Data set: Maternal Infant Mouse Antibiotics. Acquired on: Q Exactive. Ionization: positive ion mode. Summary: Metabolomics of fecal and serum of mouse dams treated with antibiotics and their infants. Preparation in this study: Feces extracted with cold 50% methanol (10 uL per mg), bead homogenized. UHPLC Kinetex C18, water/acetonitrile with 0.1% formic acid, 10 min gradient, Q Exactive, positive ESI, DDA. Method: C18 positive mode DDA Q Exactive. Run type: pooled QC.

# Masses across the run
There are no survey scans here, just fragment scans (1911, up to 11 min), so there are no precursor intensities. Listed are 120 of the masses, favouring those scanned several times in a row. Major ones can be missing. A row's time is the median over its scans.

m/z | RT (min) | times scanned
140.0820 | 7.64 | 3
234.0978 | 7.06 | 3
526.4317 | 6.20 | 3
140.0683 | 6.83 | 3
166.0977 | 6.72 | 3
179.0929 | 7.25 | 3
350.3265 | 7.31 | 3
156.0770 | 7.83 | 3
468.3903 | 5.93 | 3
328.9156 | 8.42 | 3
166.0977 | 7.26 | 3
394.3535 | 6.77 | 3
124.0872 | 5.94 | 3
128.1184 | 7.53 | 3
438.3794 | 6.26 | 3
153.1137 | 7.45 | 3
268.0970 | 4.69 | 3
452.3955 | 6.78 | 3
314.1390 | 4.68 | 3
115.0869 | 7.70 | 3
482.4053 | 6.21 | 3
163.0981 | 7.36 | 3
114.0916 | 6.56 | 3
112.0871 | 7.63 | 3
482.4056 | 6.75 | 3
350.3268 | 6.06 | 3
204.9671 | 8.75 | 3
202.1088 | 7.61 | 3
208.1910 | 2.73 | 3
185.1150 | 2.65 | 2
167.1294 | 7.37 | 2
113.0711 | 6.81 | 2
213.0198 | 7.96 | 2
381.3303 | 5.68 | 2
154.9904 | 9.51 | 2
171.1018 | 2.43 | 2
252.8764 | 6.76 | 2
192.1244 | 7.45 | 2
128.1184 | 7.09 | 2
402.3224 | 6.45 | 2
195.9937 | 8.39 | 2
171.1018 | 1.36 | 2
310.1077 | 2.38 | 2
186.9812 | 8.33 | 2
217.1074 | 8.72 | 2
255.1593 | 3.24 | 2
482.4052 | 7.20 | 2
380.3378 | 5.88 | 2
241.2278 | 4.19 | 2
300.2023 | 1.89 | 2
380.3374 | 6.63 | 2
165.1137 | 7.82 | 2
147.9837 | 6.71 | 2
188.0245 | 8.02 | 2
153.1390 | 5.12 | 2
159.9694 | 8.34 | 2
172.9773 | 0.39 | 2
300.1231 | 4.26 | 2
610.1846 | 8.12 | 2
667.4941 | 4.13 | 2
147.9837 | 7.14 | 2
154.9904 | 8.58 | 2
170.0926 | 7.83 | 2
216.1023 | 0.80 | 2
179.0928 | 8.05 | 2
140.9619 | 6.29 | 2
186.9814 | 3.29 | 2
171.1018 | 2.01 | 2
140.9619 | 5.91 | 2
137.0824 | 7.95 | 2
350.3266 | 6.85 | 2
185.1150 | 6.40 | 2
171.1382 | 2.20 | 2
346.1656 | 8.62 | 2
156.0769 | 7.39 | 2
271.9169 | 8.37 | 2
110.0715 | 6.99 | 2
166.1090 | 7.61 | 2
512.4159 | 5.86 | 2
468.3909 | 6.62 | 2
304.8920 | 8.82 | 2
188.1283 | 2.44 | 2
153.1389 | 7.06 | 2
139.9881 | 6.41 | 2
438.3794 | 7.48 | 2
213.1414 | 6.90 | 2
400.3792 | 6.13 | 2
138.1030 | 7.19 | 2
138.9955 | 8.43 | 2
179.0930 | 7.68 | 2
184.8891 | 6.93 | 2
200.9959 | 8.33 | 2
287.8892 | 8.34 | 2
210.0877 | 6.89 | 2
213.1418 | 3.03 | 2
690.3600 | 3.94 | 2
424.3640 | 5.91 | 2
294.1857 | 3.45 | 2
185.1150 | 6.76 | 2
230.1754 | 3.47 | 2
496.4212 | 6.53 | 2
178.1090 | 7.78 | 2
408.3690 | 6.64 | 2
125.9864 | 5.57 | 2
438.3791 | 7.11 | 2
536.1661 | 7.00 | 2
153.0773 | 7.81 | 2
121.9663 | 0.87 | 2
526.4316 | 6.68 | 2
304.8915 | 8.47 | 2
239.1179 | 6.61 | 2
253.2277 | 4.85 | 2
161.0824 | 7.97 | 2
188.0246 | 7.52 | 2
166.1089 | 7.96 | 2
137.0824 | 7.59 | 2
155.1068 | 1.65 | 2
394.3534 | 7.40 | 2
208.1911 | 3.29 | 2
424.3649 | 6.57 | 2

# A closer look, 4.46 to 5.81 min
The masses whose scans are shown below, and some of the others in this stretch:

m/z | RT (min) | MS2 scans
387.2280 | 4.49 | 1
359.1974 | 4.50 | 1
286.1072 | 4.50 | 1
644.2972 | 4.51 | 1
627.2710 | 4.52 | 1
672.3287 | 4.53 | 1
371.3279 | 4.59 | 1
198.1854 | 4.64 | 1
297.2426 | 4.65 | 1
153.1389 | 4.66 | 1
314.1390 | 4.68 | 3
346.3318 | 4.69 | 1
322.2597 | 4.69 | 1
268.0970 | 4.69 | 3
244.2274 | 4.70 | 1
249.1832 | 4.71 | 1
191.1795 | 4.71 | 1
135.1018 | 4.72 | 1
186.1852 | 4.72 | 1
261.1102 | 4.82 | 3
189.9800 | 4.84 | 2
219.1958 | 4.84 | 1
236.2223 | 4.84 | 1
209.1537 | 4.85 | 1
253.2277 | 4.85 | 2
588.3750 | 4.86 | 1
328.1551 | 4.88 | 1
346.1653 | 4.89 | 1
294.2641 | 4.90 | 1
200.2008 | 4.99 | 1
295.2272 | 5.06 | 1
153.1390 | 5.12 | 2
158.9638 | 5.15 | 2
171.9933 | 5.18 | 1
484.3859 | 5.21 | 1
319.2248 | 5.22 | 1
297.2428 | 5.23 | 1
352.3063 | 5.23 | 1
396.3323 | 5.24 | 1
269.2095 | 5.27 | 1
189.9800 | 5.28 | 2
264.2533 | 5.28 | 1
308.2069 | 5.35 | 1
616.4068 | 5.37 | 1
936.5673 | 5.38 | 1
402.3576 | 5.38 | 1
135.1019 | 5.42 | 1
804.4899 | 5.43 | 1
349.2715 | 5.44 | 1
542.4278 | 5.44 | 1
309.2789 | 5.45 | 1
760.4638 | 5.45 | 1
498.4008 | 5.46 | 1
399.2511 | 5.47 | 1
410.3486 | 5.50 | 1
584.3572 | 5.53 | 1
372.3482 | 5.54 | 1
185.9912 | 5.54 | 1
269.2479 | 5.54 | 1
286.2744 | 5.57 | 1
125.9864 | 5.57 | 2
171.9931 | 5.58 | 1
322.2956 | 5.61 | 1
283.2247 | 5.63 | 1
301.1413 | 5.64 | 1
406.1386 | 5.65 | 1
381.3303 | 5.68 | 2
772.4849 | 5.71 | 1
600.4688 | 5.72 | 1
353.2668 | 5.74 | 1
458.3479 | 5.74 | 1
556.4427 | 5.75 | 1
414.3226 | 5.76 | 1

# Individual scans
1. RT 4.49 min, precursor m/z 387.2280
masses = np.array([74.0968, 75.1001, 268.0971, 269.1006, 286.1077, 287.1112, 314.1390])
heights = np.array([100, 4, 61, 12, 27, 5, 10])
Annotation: Likely formula C22H30N2O4 ([M+H]+, ion C22H31N2O4+). Estimated probability 0.90.
Peak assignments:
  314.1390: C18H20NO4+ (C4H11N lost)
  286.1077: C16H16NO4+
  74.0968: C4H12N+

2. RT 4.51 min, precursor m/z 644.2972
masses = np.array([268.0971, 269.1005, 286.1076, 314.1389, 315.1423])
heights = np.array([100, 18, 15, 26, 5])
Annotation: Tentatively Coumarin 314, CCOC(=O)c1cc2cc3c4c(c2oc1=O)CCCN4CCC3 (C18H19NO4, [2M+NH4]+). Another ion of the same compound would help confirm this. Estimated probability 0.63.
Peak assignments:
  314.1389: C18H20NO4+
  286.1076: C16H16NO4+
  268.0971: C16H14NO3+

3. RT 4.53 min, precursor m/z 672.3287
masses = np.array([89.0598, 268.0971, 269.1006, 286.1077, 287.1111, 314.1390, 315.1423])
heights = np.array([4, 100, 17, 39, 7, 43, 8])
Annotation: Ranked ion formulas (unconfirmed): C38H46N3O8+ 0.10. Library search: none.

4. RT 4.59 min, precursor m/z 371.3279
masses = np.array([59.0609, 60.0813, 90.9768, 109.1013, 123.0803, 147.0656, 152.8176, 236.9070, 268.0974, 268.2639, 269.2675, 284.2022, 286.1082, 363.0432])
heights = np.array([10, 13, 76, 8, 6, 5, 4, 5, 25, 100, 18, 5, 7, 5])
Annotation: Ion formula C21H43N2O3+; adduct and structure open. Much of the strong signal is not assigned to this ion.

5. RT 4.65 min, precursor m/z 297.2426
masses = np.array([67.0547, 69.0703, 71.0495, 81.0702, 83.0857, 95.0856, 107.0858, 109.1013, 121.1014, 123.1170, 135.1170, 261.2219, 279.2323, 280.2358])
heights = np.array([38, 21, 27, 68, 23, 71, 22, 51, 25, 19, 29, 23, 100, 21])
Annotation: Ion formula C18H33O3+; adduct and structure open. Estimated probability 1.00.
Peak assignments:
  279.2323: C18H31O2+ (H2O lost)
  261.2219: C18H29O+ (2 H2O lost)
  135.1170: C10H15+
  123.1170: C9H15+
  121.1014: C9H13+
  109.1013: C8H13+
  107.0858: C8H11+
  95.0856: C7H11+
  83.0857: C6H11+
  81.0702: C6H9+
  71.0495: C4H7O+
  69.0703: C5H9+
  67.0547: C5H7+

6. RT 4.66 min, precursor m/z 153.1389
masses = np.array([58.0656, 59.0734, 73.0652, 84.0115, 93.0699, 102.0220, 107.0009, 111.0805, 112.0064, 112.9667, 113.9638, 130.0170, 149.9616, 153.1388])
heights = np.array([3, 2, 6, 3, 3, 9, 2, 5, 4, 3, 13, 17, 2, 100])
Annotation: Ion formula C9H17N2+; adduct and structure open. Another ion of the same compound would help confirm this.

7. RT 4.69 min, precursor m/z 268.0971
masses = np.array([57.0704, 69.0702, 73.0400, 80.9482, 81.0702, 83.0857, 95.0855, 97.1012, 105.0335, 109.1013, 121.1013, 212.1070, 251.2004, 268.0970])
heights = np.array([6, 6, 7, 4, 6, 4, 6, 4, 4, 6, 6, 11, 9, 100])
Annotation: Tentative composition C16H14NO3+. A better scan would help confirm this.

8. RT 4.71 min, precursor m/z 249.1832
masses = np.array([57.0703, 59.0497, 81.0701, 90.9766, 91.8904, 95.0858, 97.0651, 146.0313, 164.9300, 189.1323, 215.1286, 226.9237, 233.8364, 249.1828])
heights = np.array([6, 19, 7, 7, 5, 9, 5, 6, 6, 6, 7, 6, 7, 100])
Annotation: Ion formula C14H26NaO2+; adduct and structure open. Another ion of the same compound would help confirm this.

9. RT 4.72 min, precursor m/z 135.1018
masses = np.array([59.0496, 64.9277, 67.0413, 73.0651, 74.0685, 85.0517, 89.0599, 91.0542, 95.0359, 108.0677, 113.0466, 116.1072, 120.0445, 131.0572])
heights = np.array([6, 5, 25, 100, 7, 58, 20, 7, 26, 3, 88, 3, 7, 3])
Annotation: Tentatively 2-(2-Ethoxyethoxy)ethanol, CCOCCOCCO (C6H14O3, [M+H]+). Much of the strong signal is not assigned to this ion.

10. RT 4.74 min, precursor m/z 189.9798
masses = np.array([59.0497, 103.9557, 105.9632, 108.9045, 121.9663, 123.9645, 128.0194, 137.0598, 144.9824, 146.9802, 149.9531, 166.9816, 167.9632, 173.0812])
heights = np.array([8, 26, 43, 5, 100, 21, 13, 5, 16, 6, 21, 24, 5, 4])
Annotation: Reads as inorganic or metal-containing ion. Estimated probability 0.80.

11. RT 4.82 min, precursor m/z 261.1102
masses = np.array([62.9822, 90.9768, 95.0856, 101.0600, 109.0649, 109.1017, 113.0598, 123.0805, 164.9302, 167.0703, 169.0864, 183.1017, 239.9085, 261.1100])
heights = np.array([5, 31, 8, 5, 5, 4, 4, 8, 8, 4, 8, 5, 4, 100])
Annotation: Tentative composition C13H18NaO4+. Another ion of the same compound would help confirm this.

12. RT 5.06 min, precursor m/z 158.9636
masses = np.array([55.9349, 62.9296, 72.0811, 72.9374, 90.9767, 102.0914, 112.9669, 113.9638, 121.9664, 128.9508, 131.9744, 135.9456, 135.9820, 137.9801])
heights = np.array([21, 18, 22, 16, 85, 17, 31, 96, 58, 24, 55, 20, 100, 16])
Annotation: Reads as salt cluster ion. Estimated probability 0.80.

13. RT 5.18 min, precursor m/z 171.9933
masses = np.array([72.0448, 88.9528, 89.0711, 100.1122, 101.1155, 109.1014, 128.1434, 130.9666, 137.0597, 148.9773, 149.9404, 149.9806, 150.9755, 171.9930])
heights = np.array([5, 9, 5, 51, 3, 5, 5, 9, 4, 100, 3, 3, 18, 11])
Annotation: Reads as inorganic or metal-containing ion. A better scan would help confirm this. Estimated probability 0.78.

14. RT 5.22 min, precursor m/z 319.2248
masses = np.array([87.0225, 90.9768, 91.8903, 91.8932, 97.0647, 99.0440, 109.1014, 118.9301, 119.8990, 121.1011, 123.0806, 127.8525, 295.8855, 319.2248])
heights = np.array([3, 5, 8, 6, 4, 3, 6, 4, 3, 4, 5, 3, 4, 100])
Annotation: Ion formula C18H32NaO3+; adduct and structure open. Another ion of the same compound would help confirm this.

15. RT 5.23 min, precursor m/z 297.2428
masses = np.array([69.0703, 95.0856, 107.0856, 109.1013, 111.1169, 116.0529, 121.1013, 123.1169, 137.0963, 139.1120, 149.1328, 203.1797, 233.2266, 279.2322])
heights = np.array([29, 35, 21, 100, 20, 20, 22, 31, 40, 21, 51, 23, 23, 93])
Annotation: Ion formula C18H33O3+; adduct and structure open. Estimated probability 1.00.
Peak assignments:
  279.2322: C18H31O2+ (H2O lost)
  233.2266: C17H29+ (CH2O2 + H2O lost)
  203.1797: C15H23+
  149.1328: C11H17+
  139.1120: C9H15O+
  137.0963: C9H13O+
  123.1169: C9H15+
  121.1013: C9H13+
  111.1169: C8H15+
  109.1013: C8H13+
  107.0856: C8H11+
  95.0856: C7H11+
  69.0703: C5H9+

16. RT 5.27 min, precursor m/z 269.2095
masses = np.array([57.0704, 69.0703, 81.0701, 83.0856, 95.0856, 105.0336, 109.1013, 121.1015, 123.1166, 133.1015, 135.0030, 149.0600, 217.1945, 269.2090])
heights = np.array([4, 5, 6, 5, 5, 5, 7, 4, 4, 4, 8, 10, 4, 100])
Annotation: Ion formula C14H30NaO3+; adduct and structure open. Another ion of the same compound would help confirm this.

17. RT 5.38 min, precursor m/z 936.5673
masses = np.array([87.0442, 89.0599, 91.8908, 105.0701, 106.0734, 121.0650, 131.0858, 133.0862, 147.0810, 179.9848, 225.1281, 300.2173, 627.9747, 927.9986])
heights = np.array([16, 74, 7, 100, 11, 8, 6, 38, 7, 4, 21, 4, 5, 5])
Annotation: Tentative composition C50H82NO15+. Estimated probability 0.53.
Peak assignments:
  300.2173: C16H30NO4+
  225.1281: C16H17O+
  147.0810: C10H11O+
  133.0862: C6H13O3+
  131.0858: C10H11+
  121.0650: C8H9O+
  105.0701: C8H9+
  89.0599: C4H9O2+
  87.0442: C4H7O2+

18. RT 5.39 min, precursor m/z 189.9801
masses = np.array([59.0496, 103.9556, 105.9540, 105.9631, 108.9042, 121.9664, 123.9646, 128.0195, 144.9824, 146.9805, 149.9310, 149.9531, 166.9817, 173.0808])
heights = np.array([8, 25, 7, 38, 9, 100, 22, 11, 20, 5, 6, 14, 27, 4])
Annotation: Reads as inorganic or metal-containing ion. Estimated probability 0.80.

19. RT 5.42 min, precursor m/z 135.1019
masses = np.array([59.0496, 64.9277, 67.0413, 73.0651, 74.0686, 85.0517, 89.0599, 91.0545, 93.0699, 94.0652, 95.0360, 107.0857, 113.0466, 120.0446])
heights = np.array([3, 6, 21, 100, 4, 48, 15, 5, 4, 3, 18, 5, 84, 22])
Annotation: Tentatively 2-(2-Ethoxyethoxy)ethanol, CCOCCOCCO (C6H14O3, [M+H]+). Much of the strong signal is not assigned to this ion.

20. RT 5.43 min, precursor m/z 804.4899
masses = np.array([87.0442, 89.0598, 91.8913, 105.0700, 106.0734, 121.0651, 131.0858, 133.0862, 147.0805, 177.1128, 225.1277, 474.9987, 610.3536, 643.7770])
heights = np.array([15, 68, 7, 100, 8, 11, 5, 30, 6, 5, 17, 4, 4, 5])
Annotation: Likely formula C44H66O12 ([M+NH4]+, ion C44H70NO12+). Estimated probability 0.70.
Peak assignments:
  225.1277: C16H17O+
  147.0805: C10H11O+
  131.0858: C10H11+
  121.0651: C8H9O+
  105.0700: C8H9+
  87.0442: C4H7O2+

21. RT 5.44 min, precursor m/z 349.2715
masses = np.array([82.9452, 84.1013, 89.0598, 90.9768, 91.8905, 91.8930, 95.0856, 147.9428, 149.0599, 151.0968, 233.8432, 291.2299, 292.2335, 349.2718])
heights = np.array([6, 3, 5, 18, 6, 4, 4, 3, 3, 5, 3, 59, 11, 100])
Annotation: Likely formula C20H38O3 ([M+Na]+, ion C20H38NaO3+). Another ion of the same compound would help confirm this. Estimated probability 0.80.
Peak assignments:
  349.2718: C20H38NaO3+ precursor
  291.2299: C17H32NaO2+ (C3H6O lost)
  95.0856: C7H11+

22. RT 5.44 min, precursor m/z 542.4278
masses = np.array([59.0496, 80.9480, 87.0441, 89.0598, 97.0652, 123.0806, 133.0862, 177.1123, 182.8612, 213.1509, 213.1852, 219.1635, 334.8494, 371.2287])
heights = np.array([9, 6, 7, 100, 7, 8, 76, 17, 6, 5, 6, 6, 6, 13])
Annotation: Likely formula C27H56O9 ([M+NH4]+, ion C27H60NO9+). Estimated probability 0.96. Class: Organooxygen compounds.
Candidates for C27H56O9 [M+NH4]+, with the chance of each:
  CCCCCCCCCCCOCCOCCOCCOCCOCCOCCOCCOCCO: 0.18
  CCCCCCCCCC(C)OCCOCCOCCOCCOCCOCCOCCOCCO (in silico): 0.10
  CCCCCCCCC(CC)OCCOCCOCCOCCOCCOCCOCCOCCO (in silico): 0.04
  other: 0.68
Peak assignments:
  371.2287: C16H35O9+
  213.1852: C13H25O2+
  177.1123: C8H17O4+
  133.0862: C6H13O3+
  123.0806: C8H11O+
  97.0652: C6H9O+
  89.0598: C4H9O2+
  87.0441: C4H7O2+
  59.0496: C3H7O+

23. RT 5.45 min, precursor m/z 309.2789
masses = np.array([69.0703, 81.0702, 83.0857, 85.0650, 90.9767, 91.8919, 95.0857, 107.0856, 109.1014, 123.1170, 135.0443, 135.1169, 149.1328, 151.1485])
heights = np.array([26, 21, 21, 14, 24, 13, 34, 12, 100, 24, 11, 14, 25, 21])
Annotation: Ion formula C20H37O2+; adduct and structure open. Estimated probability 1.00.
Peak assignments:
  151.1485: C11H19+
  149.1328: C11H17+
  135.1169: C10H15+
  123.1170: C9H15+
  109.1014: C8H13+
  107.0856: C8H11+
  95.0857: C7H11+
  85.0650: C5H9O+
  83.0857: C6H11+
  81.0702: C6H9+
  69.0703: C5H9+

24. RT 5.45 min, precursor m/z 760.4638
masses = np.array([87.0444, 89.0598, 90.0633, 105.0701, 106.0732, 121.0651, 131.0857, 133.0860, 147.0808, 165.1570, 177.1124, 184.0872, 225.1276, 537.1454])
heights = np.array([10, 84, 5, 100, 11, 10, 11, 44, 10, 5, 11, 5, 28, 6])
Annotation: By mass alone: 133.0860 C6H13O3+, 131.0857 C10H11+, 121.0651 C8H9O+, 105.0701 C8H9+, 89.0598 C4H9O2+, 87.0444 C4H7O2+. Commonly read as 133.0860 (polyethylene glycol unit), 89.0598 (polyethylene glycol unit), though other structures fit. Formula: undetermined. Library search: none.

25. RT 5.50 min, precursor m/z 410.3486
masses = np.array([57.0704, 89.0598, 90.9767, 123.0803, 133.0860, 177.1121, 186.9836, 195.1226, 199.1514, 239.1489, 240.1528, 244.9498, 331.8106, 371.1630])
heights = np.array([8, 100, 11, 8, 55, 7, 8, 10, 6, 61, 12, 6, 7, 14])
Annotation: Likely formula C21H44O6 ([M+NH4]+, ion C21H48NO6+). Estimated probability 0.95. Class: Organooxygen compounds.
Candidates for C21H44O6 [M+NH4]+, with the chance of each:
  2-[2-[2-[2-(2-undecoxyethoxy)ethoxy]ethoxy]ethoxy]ethanol, CCCCCCCCCCCOCCOCCOCCOCCOCCO: 0.43
  CCCCCCCCCC(C)OCCOCCOCCOCCOCCO: 0.19
  CCCCCCCCC(CC)OCCOCCOCCOCCOCCO: 0.06
  other: 0.32
Peak assignments:
  239.1489: C10H23O6+
  195.1226: C8H19O5+
  123.0803: C8H11O+
  57.0704: C4H9+

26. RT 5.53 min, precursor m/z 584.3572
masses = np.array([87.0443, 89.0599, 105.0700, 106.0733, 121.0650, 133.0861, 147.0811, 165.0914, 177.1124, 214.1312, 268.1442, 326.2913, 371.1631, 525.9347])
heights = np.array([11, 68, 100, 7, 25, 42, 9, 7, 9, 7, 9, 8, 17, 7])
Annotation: Tentative composition C29H55KNO8+. Another ion of the same compound would help confirm this. Estimated probability 0.60.
Peak assignments:
  165.0914: C10H13O2+
  147.0811: C10H11O+
  121.0650: C8H9O+
  105.0700: C8H9+
  87.0443: C4H7O2+

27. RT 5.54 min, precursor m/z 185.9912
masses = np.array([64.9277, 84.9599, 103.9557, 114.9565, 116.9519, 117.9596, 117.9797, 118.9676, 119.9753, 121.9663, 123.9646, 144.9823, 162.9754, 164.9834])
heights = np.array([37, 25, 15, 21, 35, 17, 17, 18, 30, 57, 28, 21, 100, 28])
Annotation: Reads as inorganic or metal-containing ion. Estimated probability 0.80.

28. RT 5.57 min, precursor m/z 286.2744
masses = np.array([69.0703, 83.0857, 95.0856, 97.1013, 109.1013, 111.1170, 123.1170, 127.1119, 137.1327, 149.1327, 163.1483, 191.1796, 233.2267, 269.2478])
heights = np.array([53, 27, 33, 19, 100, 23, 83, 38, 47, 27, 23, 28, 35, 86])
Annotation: Likely formula C17H32O2 ([M+NH4]+, ion C17H36NO2+). Estimated probability 0.96.
Peak assignments:
  269.2478: C17H33O2+ (NH3 lost)
  233.2267: C17H29+ (2 H2O + NH3 lost)
  191.1796: C14H23+
  149.1327: C11H17+
  137.1327: C10H17+
  127.1119: C8H15O+
  123.1170: C9H15+
  111.1170: C8H15+
  109.1013: C8H13+
  97.1013: C7H13+
  95.0856: C7H11+
  83.0857: C6H11+
  69.0703: C5H9+

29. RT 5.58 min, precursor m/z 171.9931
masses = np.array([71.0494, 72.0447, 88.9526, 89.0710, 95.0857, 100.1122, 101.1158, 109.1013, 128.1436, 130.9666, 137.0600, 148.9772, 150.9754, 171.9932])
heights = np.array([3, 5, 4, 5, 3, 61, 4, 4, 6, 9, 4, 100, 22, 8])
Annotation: Formula: undetermined. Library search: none.

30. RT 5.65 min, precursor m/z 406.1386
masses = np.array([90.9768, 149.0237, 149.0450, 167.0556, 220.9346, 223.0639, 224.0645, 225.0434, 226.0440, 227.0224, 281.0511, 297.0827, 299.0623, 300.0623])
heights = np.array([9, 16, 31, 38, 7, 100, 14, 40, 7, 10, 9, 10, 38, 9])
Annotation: Reads as siloxane background ion. Estimated probability 0.95.

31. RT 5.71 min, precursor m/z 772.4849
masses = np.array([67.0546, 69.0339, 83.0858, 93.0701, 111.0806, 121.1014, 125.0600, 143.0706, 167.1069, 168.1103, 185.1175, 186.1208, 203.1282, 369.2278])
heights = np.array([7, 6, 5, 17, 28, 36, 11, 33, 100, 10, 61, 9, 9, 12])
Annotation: Likely formula C40H66O13 ([M+NH4]+, ion C40H70NO13+). Estimated probability 0.94. Class: Carboxylic acids and derivatives.
Candidates for C40H66O13 [M+NH4]+, with the chance of each:
  CC(O)CC1CCC(C(C)C(=O)OC(C)CC2CCC(C(C)C(=O)OC(C)CC3CCC(C(C)C(=O)OC(C)CC4CCC(C(C)C(=O)O)O4)O3)O2)O1 (in silico): 0.16
  other: 0.84
Peak assignments:
  369.2278: C20H33O6+
  203.1282: C10H19O4+
  185.1175: C10H17O3+
  167.1069: C10H15O2+
  143.0706: C7H11O3+
  125.0600: C7H9O2+
  121.1014: C9H13+
  111.0806: C7H11O+
  93.0701: C7H9+
  83.0858: C6H11+
  69.0339: C4H5O+
  67.0546: C5H7+

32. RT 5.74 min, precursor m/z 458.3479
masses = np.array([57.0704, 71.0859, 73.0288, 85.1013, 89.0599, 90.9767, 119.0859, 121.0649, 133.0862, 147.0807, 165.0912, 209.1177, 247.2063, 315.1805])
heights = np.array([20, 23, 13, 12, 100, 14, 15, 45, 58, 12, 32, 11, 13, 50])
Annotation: Tentatively CCCCCCCCCc1ccc(OCCOCCOCCOCCOCCO)cc1 or a related isomer (C25H44O6, [M+NH4]+). Estimated probability 0.51.
Candidates for C25H44O6 [M+NH4]+, with the chance of each:
  CCCCCCCCCc1ccc(OCCOCCOCCOCCOCCO)cc1: 0.17
  CCCCCCC(C)(C)c1ccc(OCCOCCOCCOCCOCCO)cc1: 0.13
  other: 0.70
Peak assignments:
  315.1805: C16H27O6+
  247.2063: C17H27O+
  209.1177: C12H17O3+
  165.0912: C10H13O2+
  147.0807: C10H11O+
  121.0649: C8H9O+
  119.0859: C9H11+
  85.1013: C6H13+
  73.0288: C3H5O2+
  71.0859: C5H11+
  57.0704: C4H9+

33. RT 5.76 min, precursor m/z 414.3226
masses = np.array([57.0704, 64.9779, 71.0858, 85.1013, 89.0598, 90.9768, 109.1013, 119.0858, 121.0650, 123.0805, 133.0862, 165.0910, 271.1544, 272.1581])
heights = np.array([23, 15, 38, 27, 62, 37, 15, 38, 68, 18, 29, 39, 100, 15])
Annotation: Ion formula C23H44NO5+; adduct and structure open. Estimated probability 1.00.
Peak assignments:
  271.1544: C14H23O5+
  165.0910: C10H13O2+
  123.0805: C8H11O+
  121.0650: C8H9O+
  119.0858: C9H11+
  109.1013: C8H13+
  85.1013: C6H13+
  71.0858: C5H11+
  57.0704: C4H9+

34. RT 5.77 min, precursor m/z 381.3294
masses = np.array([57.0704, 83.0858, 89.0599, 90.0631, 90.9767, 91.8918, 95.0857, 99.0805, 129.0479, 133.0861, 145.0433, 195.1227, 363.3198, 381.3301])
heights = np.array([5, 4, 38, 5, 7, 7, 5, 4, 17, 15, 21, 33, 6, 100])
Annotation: Mass differences fit H2O to 363.3198. By mass alone: 133.0861 C6H13O3+, 99.0805 C6H11O+, 95.0857 C7H11+, 89.0599 C4H9O2+, 83.0858 C6H11+, 57.0704 C4H9+. Commonly read as 133.0861 (polyethylene glycol unit), 89.0599 (polyethylene glycol unit), though other structures fit. Formula: undetermined. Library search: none.

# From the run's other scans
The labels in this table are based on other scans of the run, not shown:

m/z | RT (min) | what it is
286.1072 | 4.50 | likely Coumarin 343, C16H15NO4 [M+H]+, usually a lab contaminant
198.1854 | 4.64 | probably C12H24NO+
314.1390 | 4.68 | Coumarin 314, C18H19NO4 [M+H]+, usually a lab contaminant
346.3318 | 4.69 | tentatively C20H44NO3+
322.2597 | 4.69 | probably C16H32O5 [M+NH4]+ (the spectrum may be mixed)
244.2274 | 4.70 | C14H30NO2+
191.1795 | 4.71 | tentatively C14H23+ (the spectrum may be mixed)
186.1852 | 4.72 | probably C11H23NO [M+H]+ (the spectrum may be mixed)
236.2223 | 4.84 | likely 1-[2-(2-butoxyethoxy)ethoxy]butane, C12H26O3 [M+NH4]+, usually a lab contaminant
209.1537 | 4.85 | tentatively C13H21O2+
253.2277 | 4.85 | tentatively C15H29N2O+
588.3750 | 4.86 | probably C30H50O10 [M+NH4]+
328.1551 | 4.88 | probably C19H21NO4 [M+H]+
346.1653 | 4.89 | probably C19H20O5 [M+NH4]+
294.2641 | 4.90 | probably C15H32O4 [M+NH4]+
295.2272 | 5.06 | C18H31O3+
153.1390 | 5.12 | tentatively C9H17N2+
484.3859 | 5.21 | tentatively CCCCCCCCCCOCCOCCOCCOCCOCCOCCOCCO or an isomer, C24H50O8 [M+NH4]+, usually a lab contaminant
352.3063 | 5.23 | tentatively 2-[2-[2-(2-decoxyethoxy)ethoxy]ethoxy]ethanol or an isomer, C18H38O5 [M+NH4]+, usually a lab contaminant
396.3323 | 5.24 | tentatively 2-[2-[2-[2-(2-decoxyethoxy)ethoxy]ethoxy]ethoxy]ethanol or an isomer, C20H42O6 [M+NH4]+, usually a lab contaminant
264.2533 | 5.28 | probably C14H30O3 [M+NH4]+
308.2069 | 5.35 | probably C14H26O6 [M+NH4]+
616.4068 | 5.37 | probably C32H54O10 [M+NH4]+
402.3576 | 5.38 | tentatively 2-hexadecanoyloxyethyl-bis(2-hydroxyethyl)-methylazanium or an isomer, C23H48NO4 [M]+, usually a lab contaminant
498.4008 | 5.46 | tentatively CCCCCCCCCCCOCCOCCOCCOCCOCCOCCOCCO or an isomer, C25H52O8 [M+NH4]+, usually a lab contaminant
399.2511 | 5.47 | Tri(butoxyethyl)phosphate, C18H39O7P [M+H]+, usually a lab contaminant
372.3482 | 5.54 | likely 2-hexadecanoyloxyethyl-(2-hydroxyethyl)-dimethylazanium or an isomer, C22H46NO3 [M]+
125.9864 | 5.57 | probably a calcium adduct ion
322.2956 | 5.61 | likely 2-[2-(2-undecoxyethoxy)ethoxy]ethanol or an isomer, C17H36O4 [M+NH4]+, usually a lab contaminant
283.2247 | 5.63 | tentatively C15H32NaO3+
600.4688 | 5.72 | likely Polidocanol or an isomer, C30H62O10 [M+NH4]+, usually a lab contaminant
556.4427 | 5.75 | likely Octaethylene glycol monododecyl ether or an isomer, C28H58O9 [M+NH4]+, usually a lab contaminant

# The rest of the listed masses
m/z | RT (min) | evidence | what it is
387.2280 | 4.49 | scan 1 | probably C22H30N2O4 [M+H]+
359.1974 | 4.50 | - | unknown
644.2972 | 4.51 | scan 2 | tentatively Coumarin 314, C18H19NO4 [2M+NH4]+, usually a lab contaminant
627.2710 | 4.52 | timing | probably [2M+H]+ of the molecule that gives 644.2972 (tentatively Coumarin 314), usually a lab contaminant
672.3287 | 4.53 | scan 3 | unknown
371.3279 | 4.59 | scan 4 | probably C21H43N2O3+ (the spectrum may be mixed)
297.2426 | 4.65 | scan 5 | C18H33O3+
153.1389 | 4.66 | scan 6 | probably C9H17N2+
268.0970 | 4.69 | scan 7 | tentatively C16H14NO3+
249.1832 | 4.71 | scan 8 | probably C14H26NaO2+
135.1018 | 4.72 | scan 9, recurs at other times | tentatively 2-(2-Ethoxyethoxy)ethanol, C6H14O3 [M+H]+ (the spectrum may be mixed), usually a lab contaminant (perhaps background, or a peak's tail)
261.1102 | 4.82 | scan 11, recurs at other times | tentatively C13H18NaO4+ (perhaps background, or a peak's tail)
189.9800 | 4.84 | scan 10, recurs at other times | probably an inorganic or metal-containing ion (perhaps background, or a peak's tail)
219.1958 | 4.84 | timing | probably [M+H]+ of the molecule that gives 236.2223 (likely 1-[2-(2-butoxyethoxy)ethoxy]butane), usually a lab contaminant
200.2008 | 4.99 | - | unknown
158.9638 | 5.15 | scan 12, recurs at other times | probably a salt cluster ion (perhaps background, or a peak's tail)
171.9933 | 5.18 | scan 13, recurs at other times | probably an inorganic or metal-containing ion (perhaps background, or a peak's tail)
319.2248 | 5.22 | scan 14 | probably C18H32NaO3+
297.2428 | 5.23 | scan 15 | C18H33O3+
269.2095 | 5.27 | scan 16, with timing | probably [M+Na]+ of the molecule that gives 264.2533 (C14H30O3)
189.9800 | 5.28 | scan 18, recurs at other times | probably an inorganic or metal-containing ion (perhaps background, or a peak's tail)
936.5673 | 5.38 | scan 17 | tentatively C50H82NO15+
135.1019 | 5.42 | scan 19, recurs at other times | tentatively 2-(2-Ethoxyethoxy)ethanol, C6H14O3 [M+H]+ (the spectrum may be mixed), usually a lab contaminant (perhaps background, or a peak's tail)
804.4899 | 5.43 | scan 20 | probably C44H66O12 [M+NH4]+
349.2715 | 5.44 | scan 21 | probably C20H38O3 [M+Na]+
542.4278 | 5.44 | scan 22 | probably C27H56O9 [M+NH4]+
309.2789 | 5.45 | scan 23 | C20H37O2+
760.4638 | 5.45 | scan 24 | unknown
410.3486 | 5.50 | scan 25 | probably C21H44O6 [M+NH4]+
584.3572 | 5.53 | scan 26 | tentatively C29H55KNO8+
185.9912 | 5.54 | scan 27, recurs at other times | probably an inorganic or metal-containing ion (perhaps background, or a peak's tail)
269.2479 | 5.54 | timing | probably [M+H]+ of the molecule that gives 286.2744 (C17H32O2)
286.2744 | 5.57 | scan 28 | probably C17H32O2 [M+NH4]+
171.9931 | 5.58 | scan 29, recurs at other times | unknown (perhaps background, or a peak's tail)
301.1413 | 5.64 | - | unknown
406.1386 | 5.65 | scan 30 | probably a siloxane background ion
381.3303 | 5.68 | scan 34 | unknown
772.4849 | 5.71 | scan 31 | probably C40H66O13 [M+NH4]+
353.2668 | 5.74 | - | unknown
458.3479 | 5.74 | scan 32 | tentatively CCCCCCCCCc1ccc(OCCOCCOCCOCCOCCO)cc1 or an isomer, C25H44O6 [M+NH4]+, usually a lab contaminant
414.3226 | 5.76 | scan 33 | C23H44NO5+

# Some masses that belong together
- At 4.51 min, 2 masses probably come from one molecule, tentatively Coumarin 314 (C18H19NO4), usually a lab contaminant: 644.2972 [2M+NH4]+ and 627.2710 [2M+H]+.
- At 4.84 min, 2 masses probably come from one molecule, likely 1-[2-(2-butoxyethoxy)ethoxy]butane (C12H26O3), usually a lab contaminant: 236.2223 [M+NH4]+ and 219.1958 [M+H]+.
- At 5.28 min, 2 masses probably come from one molecule, C14H30O3: 264.2533 [M+NH4]+ and 269.2095 [M+Na]+.
- At 5.57 min, 2 masses probably come from one molecule, C17H32O2: 286.2744 [M+NH4]+ and 269.2479 [M+H]+.